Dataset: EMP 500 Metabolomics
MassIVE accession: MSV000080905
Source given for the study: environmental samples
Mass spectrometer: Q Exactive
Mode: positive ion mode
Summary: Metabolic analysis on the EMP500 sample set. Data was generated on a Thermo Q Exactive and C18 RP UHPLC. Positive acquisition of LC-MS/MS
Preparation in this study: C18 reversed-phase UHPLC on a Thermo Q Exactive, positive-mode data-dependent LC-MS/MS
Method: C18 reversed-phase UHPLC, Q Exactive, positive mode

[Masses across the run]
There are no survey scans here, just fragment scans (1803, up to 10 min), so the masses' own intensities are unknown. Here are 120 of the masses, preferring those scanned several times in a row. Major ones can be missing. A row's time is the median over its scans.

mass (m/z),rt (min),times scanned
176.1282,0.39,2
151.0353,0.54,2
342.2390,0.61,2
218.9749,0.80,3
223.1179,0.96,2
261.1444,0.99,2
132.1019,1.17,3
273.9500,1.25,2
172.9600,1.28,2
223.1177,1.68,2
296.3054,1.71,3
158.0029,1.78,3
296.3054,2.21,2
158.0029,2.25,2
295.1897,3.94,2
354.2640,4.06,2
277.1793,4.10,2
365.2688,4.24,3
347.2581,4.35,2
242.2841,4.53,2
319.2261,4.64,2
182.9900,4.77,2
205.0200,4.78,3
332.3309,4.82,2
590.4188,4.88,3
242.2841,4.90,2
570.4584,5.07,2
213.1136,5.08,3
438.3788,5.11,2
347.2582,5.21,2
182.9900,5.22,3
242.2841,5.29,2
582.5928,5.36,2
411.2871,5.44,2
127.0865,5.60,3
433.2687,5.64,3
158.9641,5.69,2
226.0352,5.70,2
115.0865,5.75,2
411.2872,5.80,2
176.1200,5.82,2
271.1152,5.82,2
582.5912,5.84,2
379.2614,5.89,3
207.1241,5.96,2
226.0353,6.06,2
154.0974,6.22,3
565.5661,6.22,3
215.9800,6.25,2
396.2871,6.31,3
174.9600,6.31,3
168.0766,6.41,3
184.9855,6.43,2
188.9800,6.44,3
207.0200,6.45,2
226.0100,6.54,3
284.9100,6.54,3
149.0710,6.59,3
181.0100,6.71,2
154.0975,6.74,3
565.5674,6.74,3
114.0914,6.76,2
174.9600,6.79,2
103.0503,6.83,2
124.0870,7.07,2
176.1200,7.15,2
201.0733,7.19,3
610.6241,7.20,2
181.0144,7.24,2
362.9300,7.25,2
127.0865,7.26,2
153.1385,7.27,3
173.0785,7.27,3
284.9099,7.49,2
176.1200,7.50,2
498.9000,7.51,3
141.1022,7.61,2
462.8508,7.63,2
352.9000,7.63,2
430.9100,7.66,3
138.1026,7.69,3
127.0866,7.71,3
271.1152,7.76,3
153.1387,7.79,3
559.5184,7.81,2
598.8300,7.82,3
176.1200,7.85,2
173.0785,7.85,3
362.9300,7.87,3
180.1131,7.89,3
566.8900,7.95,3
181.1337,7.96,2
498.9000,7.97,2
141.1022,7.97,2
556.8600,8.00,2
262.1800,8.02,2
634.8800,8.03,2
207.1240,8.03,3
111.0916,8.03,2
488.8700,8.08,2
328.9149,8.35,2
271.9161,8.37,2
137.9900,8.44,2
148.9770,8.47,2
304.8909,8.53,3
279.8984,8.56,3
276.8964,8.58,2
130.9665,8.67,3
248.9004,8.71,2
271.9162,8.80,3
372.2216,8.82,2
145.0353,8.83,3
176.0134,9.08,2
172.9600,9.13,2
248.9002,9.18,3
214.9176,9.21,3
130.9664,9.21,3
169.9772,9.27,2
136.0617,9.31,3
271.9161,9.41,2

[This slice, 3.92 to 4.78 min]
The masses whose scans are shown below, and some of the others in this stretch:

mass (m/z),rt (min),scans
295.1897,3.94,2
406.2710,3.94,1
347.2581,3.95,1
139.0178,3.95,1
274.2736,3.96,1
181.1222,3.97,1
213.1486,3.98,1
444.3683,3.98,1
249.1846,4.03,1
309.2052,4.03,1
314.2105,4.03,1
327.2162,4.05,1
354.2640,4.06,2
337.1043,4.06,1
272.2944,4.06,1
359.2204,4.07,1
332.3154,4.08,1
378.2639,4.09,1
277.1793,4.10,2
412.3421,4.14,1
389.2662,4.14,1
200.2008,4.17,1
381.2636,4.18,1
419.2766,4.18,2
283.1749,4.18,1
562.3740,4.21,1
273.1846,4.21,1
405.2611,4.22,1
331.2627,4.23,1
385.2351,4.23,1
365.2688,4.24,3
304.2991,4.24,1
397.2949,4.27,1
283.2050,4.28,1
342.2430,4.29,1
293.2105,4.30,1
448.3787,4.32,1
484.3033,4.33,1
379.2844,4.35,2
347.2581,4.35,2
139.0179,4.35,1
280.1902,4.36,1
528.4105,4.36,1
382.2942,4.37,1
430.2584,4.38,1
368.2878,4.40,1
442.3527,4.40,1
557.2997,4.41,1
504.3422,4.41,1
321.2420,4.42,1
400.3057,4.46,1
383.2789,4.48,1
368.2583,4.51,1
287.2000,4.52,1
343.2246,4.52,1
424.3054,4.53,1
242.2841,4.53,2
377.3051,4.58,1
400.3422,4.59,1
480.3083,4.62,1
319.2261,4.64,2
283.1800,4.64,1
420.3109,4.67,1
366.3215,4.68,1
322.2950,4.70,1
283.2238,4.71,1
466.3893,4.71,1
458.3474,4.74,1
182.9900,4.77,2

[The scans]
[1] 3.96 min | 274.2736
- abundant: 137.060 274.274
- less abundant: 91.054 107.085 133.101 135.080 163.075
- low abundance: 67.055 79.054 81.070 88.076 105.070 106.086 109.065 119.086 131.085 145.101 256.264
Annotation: Best ion formula, uncertain: C16H36NO2+.

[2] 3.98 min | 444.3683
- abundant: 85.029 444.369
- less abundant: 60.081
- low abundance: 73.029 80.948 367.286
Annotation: Lipid: CAR 18:0;O (C25H49NO5, [M+H]+).
Annotated peaks: 444.369 C25H50NO5+ precursor; 85.029 C4H5O2+; 60.081 C3H10N+

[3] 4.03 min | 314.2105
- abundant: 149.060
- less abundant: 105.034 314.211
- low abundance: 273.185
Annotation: Best ion formula, uncertain: C20H28NO2+.
Annotated peaks: 314.211 C20H28NO2+ precursor; 149.060 C9H9O2+; 105.034 C7H5O+

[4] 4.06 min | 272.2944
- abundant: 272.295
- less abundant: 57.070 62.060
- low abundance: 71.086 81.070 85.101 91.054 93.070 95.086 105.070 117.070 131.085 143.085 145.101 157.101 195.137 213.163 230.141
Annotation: C17H38NO+; most likely C17H37NO as [M+H]+. No structure assigned.
Annotated peaks: 272.295 C17H38NO+ precursor; 95.086 C7H11+; 85.101 C6H13+; 81.070 C6H9+; 71.086 C5H11+; 62.060 C2H8NO+; 57.070 C4H9+
Chance of each structure for C17H37NO [M+H]+: CCCCCCCCCCCCCC(C)NCCO (in silico) 17%; not listed 83%

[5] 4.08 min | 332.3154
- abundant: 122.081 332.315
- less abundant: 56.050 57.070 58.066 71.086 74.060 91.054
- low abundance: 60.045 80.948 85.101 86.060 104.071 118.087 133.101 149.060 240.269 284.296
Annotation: Composition C19H42NO3+; not identified further.
Annotated peaks: 332.315 C19H42NO3+ precursor; 284.296 C18H38NO+; 240.269 C16H34N+; 122.081 C4H12NO3+; 118.087 C5H12NO2+; 91.054 C7H7+; 86.060 C4H8NO+; 85.101 C6H13+; 74.060 C3H8NO+; 71.086 C5H11+; 58.066 C3H8N+; 57.070 C4H9+; 56.050 C3H6N+
Chance of each structure for C19H42NO3 [M]+: CCCCCCCCCCCCCCC[N+](O)(CCO)CCO (in silico) 15%; not listed 85%

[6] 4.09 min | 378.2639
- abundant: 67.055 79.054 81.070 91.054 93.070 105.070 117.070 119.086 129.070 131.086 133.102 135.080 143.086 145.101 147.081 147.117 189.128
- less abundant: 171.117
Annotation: Composition C22H36NO4+; not identified further.
Annotated peaks: 189.128 C13H17O+; 171.117 C13H15+; 147.117 C11H15+; 147.081 C10H11O+; 145.101 C11H13+; 143.086 C11H11+; 135.080 C9H11O+; 133.102 C10H13+; 131.086 C10H11+; 129.070 C10H9+; 119.086 C9H11+; 117.070 C9H9+; 105.070 C8H9+; 93.070 C7H9+; 91.054 C7H7+; 81.070 C6H9+; 79.054 C6H7+; 67.055 C5H7+

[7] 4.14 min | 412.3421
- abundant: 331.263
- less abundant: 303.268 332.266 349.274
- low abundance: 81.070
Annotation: C24H46NO4+; most likely C24H42O4 as [M+NH4]+. No structure assigned.
Annotated peaks: 349.274 C22H37O3+; 331.263 C22H35O2+; 303.268 C21H35O+; 81.070 C6H9+

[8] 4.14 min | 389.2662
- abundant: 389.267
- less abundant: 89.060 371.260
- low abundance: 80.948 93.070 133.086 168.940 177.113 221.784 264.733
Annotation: Best ion formula, uncertain: C24H37O4+. A better scan would help confirm this.
Annotated peaks: 389.267 C24H37O4+ precursor; 371.260 C24H35O3+; 93.070 C7H9+
Chance of each structure for C24H36O4 [M+H]+: 3,12-Diketocholanic acid, CC(CCC(=O)O)C1CCC2C3CCC4CC(=O)CCC4(C)C3CC(=O)C12C 21%; CC(CCC(=O)O)C1CCC2C3CCC4CCCC(=O)C4(C)C3CC(=O)C12C 4%; 3beta-Hydroxy-19-oxochol-5-en-24-oic Acid, CC(CCC(=O)O)C1CCC2C3CC=C4CC(O)CCC4(C=O)C3CCC12C 3%; not listed 72%

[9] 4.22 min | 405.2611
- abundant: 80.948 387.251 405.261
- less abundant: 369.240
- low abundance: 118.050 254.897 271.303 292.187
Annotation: C22H38NaO5+; most likely C22H38O5 as [M+Na]+. No structure assigned.
Annotated peaks: 405.261 C22H38NaO5+ precursor; 387.251 C22H36NaO4+
Chance of each structure for C22H38O5 [M+Na]+: misoprostol, CCCCC(C)(O)CC=CC1C(O)CC(=O)C1CCCCCCC(=O)OC 17%; 16,16-dimethyl Prostaglandin E1, CCCCC(C)(C)C(O)C=CC1C(O)CC(=O)C1CCCCCCC(=O)O 16%; 15(R)-15-methyl Prostaglandin F2-alpha methyl ester, CCCCCC(C)(O)C=CC1C(O)CC(O)C1CC=CCCCC(=O)OC 10%; 1a,1b-dihomo Prostaglandin E1, CCCCCC(O)C=CC1C(O)CC(=O)C1CCCCCCCCC(=O)O 7%; not listed 50%

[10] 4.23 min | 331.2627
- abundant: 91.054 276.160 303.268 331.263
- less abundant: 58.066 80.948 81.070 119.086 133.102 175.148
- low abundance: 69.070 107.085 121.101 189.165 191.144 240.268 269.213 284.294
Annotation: A weak lead: FA 22:5, C22H34O2, [M+H]+.
Annotated peaks: 331.263 C22H35O2+ precursor; 303.268 C21H35O+; 191.144 C13H19O+; 175.148 C13H19+; 133.102 C10H13+; 121.101 C9H13+; 119.086 C9H11+; 107.085 C8H11+; 91.054 C7H7+; 81.070 C6H9+; 69.070 C5H9+

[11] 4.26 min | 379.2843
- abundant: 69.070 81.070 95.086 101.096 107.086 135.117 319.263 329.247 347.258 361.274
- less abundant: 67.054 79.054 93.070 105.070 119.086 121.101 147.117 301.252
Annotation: Composition C23H39O4+; not identified further.
Annotated peaks: 361.274 C23H37O3+; 347.258 C22H35O3+; 329.247 C22H33O2+; 319.263 C21H35O2+; 301.252 C21H33O+; 147.117 C11H15+; 135.117 C10H15+; 121.101 C9H13+; 119.086 C9H11+; 107.086 C8H11+; 105.070 C8H9+; 101.096 C6H13O+; 95.086 C7H11+; 93.070 C7H9+; 81.070 C6H9+; 79.054 C6H7+; 69.070 C5H9+; 67.054 C5H7+

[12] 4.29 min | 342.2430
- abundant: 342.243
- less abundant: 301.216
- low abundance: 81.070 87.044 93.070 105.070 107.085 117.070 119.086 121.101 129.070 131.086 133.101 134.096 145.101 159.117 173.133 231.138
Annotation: Best ion formula, uncertain: C22H32NO2+.
Annotated peaks: 342.243 C22H32NO2+ precursor; 301.216 C20H29O2+; 231.138 C15H19O2+; 173.133 C13H17+; 159.117 C12H15+; 145.101 C11H13+; 134.096 C9H12N+; 133.101 C10H13+; 131.086 C10H11+; 129.070 C10H9+; 121.101 C9H13+; 119.086 C9H11+; 117.070 C9H9+; 107.085 C8H11+; 105.070 C8H9+; 93.070 C7H9+; 87.044 C4H7O2+; 81.070 C6H9+

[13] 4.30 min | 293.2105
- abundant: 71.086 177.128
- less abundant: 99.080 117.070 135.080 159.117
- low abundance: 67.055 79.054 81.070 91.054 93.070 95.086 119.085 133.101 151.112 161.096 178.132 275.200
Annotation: Level 3: related to FA 18:3;O, with -H2 (-2.0157 Da). That gives C18H28O3 ([M+H]+). Probably two fewer hydrogens (one more ring or double bond); the site is not known. The scaffold is a hypothesis.
Annotated peaks: 275.200 C18H27O2+; 177.128 C12H17O+; 161.096 C11H13O+; 159.117 C12H15+; 151.112 C10H15O+; 135.080 C9H11O+; 133.101 C10H13+; 119.085 C9H11+; 117.070 C9H9+; 99.080 C6H11O+; 95.086 C7H11+; 93.070 C7H9+; 91.054 C7H7+; 81.070 C6H9+; 79.054 C6H7+; 71.086 C5H11+; 67.055 C5H7+

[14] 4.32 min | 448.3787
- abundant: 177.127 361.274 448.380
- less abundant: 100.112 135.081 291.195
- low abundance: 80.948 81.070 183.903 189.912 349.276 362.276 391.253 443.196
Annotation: Best ion formula, uncertain: C28H50NO3+. Another ion of the same compound would help confirm this.
Annotated peaks: 448.380 C28H50NO3+ precursor; 361.274 C23H37O3+; 349.276 C22H37O3+; 291.195 C18H27O3+; 177.127 C12H17O+; 135.081 C9H11O+; 100.112 C6H14N+

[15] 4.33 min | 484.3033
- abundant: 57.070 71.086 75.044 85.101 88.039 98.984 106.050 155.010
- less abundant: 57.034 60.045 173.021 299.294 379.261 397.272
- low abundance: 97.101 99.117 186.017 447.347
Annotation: Probably LPS O-16:0, C22H46NO8P, as [M+H]+.
Annotated peaks: 397.272 C19H42O6P+; 379.261 C19H40O5P+; 299.294 C19H39O2+; 186.017 C3H9NO6P+; 173.021 C3H10O6P+; 155.010 C3H8O5P+; 106.050 C3H8NO3+; 99.117 C7H15+; 98.984 H4O4P+; 97.101 C7H13+; 88.039 C3H6NO2+; 85.101 C6H13+; 75.044 C3H7O2+; 71.086 C5H11+; 60.045 C2H6NO+; 57.070 C4H9+; 57.034 C3H5O+

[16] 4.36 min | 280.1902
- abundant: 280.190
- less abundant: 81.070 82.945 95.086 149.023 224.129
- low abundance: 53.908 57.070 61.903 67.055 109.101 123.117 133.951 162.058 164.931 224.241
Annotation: Composition C16H26NO3+; not identified further.
Annotated peaks: 280.190 C16H26NO3+ precursor; 224.129 C12H18NO3+; 149.023 C8H5O3+; 123.117 C9H15+; 109.101 C8H13+; 95.086 C7H11+; 81.070 C6H9+; 67.055 C5H7+; 57.070 C4H9+

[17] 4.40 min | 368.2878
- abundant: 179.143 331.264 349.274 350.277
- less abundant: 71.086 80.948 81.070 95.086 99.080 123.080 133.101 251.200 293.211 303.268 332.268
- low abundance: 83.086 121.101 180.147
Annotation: Best ion formula, uncertain: C22H39O4+. What was isolated is the M+1 isotope of that ion.

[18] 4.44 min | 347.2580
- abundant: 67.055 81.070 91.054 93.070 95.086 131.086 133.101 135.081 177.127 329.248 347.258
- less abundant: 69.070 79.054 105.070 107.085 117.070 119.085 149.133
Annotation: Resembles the [M+H-2H2O]+ spectrum of FA 18:2;O3 (m/z 293.2111); the precursor differs by +C4H6. That gives C22H35O3+. The formula is firmer than the structure.
Annotated peaks: 347.258 C22H35O3+ precursor; 329.248 C22H33O2+; 177.127 C12H17O+; 149.133 C11H17+; 135.081 C9H11O+; 133.101 C10H13+; 131.086 C10H11+; 119.085 C9H11+; 117.070 C9H9+; 107.085 C8H11+; 105.070 C8H9+; 95.086 C7H11+; 93.070 C7H9+; 91.054 C7H7+; 81.070 C6H9+; 79.054 C6H7+; 69.070 C5H9+; 67.055 C5H7+

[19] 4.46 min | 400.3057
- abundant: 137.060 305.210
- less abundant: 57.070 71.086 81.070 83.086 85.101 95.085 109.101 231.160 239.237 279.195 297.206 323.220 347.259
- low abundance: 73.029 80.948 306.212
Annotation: Best ion formula, uncertain: C22H42NO5+.
Annotated peaks: 347.259 C22H35O3+; 323.220 C19H31O4+; 305.210 C19H29O3+; 297.206 C17H29O4+; 239.237 C16H31O+; 231.160 C12H23O4+; 137.060 C8H9O2+; 109.101 C8H13+; 95.085 C7H11+; 85.101 C6H13+; 83.086 C6H11+; 81.070 C6H9+; 73.029 C3H5O2+; 71.086 C5H11+; 57.070 C4H9+

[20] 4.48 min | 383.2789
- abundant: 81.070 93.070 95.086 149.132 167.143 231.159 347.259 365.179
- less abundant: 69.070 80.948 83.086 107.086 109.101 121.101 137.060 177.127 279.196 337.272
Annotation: Best ion formula, uncertain: C22H39O5+.
Annotated peaks: 347.259 C22H35O3+; 337.272 C21H37O3+; 279.196 C17H27O3+; 231.159 C12H23O4+; 177.127 C12H17O+; 167.143 C11H19O+; 149.132 C11H17+; 137.060 C8H9O2+; 121.101 C9H13+; 109.101 C8H13+; 107.086 C8H11+; 95.086 C7H11+; 93.070 C7H9+; 83.086 C6H11+; 81.070 C6H9+; 69.070 C5H9+

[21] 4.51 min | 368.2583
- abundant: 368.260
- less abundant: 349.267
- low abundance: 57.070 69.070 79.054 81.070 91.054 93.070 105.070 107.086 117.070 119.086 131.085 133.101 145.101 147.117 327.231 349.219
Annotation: Best ion formula, uncertain: C24H34NO2+. A better scan would help confirm this.
Annotated peaks: 368.260 C24H34NO2+ precursor; 327.231 C22H31O2+; 147.117 C11H15+; 145.101 C11H13+; 133.101 C10H13+; 131.085 C10H11+; 119.086 C9H11+; 117.070 C9H9+; 107.086 C8H11+; 105.070 C8H9+; 93.070 C7H9+; 91.054 C7H7+; 81.070 C6H9+; 79.054 C6H7+; 69.070 C5H9+; 57.070 C4H9+

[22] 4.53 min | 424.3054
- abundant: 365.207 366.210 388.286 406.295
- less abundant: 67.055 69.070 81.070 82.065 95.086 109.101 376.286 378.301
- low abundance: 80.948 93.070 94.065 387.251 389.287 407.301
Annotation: Composition C24H42NO5+; not identified further.
Annotated peaks: 406.295 C24H40NO4+; 388.286 C24H38NO3+; 378.301 C23H40NO3+; 376.286 C23H38NO3+; 109.101 C8H13+; 95.086 C7H11+; 94.065 C6H8N+; 93.070 C7H9+; 82.065 C5H8N+; 81.070 C6H9+; 69.070 C5H9+; 67.055 C5H7+

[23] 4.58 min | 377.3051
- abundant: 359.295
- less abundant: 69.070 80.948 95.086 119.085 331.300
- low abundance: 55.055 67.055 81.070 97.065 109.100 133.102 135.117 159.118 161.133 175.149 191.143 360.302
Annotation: Composition C24H41O3+; not identified further.
Annotated peaks: 359.295 C24H39O2+; 331.300 C23H39O+; 191.143 C13H19O+; 175.149 C13H19+; 161.133 C12H17+; 159.118 C12H15+; 135.117 C10H15+; 133.102 C10H13+; 119.085 C9H11+; 109.100 C8H13+; 97.065 C6H9O+; 95.086 C7H11+; 81.070 C6H9+; 69.070 C5H9+; 67.055 C5H7+; 55.055 C4H7+

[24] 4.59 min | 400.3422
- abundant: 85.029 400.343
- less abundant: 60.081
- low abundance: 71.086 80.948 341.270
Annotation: Composition C23H46NO4+; not identified further.
Annotated peaks: 400.343 C23H46NO4+ precursor; 341.270 C20H37O4+; 85.029 C4H5O2+; 60.081 C3H10N+

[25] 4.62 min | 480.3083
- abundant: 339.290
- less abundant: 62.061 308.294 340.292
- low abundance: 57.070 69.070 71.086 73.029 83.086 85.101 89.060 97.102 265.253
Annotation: [M+H]+ of LPE 18:1, C23H46NO7P (rule-based lipid annotation).
Annotated peaks: 339.290 C21H39O3+; 308.294 C20H38NO+; 265.253 C18H33O+; 89.060 C4H9O2+; 83.086 C6H11+; 71.086 C5H11+; 69.070 C5H9+; 62.061 C2H8NO+; 57.070 C4H9+

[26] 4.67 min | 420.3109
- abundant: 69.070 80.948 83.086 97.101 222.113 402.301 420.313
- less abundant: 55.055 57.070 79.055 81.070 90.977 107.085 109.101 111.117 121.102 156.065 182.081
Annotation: Composition C25H42NO4+; not identified further.
Annotated peaks: 420.313 C25H42NO4+ precursor; 402.301 C25H40NO3+; 222.113 C12H16NO3+; 182.081 C9H12NO3+; 156.065 C7H10NO3+; 121.102 C9H13+; 111.117 C8H15+; 109.101 C8H13+; 107.085 C8H11+; 97.101 C7H13+; 83.086 C6H11+; 81.070 C6H9+; 79.055 C6H7+; 69.070 C5H9+; 57.070 C4H9+; 55.055 C4H7+

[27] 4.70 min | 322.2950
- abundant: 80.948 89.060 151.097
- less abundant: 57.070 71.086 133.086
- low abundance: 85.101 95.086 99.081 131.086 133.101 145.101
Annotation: C17H40NO4+; most likely C17H36O4 as [M+NH4]+. No structure assigned.
Annotated peaks: 151.097 C6H15O4+; 133.101 C10H13+; 99.081 C6H11O+; 95.086 C7H11+; 85.101 C6H13+; 71.086 C5H11+; 57.070 C4H9+

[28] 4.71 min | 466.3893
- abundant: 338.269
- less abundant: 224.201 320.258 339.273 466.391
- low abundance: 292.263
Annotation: Best ion formula, uncertain: C28H52NO4+.
Annotated peaks: 466.391 C28H52NO4+ precursor; 338.269 C20H36NO3+; 320.258 C20H34NO2+; 224.201 C14H26NO+

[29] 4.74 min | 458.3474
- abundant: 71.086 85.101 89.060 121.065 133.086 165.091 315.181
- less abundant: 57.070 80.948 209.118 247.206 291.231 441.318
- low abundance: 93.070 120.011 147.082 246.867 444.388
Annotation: Composition C25H48NO6+; not identified further. Likely class: Benzene and substituted derivatives.
Annotated peaks: 315.181 C16H27O6+; 247.206 C17H27O+; 209.118 C12H17O3+; 165.091 C10H13O2+; 121.065 C8H9O+; 93.070 C7H9+; 85.101 C6H13+; 71.086 C5H11+; 57.070 C4H9+

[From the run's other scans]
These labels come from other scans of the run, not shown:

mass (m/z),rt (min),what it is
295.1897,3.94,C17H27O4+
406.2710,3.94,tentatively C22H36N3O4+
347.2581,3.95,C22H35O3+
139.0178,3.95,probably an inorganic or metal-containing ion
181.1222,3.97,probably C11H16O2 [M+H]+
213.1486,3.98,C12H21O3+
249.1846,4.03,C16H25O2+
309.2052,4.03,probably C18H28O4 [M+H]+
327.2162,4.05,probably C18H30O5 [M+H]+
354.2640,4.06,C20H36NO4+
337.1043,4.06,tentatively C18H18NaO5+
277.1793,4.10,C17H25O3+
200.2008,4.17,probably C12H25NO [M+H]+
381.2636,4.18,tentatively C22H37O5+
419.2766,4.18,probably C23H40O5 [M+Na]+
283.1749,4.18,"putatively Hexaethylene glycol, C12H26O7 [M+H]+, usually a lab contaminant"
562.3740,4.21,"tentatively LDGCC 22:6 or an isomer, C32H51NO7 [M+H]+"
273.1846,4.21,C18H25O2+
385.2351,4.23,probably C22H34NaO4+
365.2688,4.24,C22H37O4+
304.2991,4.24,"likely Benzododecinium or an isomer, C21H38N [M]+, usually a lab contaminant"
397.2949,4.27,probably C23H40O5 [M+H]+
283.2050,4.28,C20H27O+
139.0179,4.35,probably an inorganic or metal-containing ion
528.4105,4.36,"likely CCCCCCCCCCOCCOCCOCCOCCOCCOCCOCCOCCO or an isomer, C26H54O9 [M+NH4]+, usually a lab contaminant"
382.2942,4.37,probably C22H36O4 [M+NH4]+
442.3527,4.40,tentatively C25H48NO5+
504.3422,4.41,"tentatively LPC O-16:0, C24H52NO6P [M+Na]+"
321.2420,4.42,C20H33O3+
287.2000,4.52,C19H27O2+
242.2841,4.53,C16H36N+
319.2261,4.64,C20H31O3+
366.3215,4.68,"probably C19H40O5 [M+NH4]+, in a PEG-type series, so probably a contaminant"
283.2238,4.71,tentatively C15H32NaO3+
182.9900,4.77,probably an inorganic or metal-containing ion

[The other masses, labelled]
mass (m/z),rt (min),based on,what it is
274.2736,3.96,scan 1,tentatively C16H36NO2+
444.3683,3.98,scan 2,"CAR 18:0;O, C25H49NO5 [M+H]+"
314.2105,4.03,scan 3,tentatively C20H28NO2+
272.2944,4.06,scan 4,probably C17H37NO [M+H]+
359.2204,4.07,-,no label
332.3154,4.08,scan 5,C19H42NO3+
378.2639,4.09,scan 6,C22H36NO4+
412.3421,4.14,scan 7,probably C24H42O4 [M+NH4]+
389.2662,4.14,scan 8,tentatively C24H37O4+
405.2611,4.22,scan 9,probably C22H38O5 [M+Na]+
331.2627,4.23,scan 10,"tentatively FA 22:5, C22H34O2 [M+H]+"
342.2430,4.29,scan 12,tentatively C22H32NO2+
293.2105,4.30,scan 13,probably C18H28O3 [M+H]+
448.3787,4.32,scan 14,tentatively C28H50NO3+
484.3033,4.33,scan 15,"likely LPS O-16:0, C22H46NO8P [M+H]+"
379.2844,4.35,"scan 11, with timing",probably [M+H-H2O]+ of the molecule that gives 397.2949 (C23H40O5)
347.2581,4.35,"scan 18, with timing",probably [M+H-H2O]+ of the molecule that gives 382.2942 (C22H36O4)
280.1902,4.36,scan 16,C16H26NO3+
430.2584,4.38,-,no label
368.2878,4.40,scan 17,perhaps an isotope peak of C22H39O4+
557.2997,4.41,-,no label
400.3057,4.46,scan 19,tentatively C22H42NO5+
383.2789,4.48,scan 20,tentatively C22H39O5+
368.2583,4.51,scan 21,tentatively C24H34NO2+
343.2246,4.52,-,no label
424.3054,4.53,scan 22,C24H42NO5+
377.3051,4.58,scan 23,C24H41O3+
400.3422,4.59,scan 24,C23H46NO4+
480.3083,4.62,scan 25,"LPE 18:1, C23H46NO7P [M+H]+"
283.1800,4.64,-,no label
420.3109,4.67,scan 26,C25H42NO4+
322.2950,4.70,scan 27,"probably C17H36O4 [M+NH4]+, in a PEG-type series, so probably a contaminant"
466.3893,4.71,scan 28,tentatively C28H52NO4+
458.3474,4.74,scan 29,C25H48NO6+

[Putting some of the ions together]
- At 4.27 min, 2 masses probably come from one molecule, C23H40O5: 397.2949 [M+H]+ and 379.2844 [M+H-H2O]+.
- At 4.37 min, 2 masses probably come from one molecule, C22H36O4: 382.2942 [M+NH4]+ and 347.2581 [M+H-H2O]+.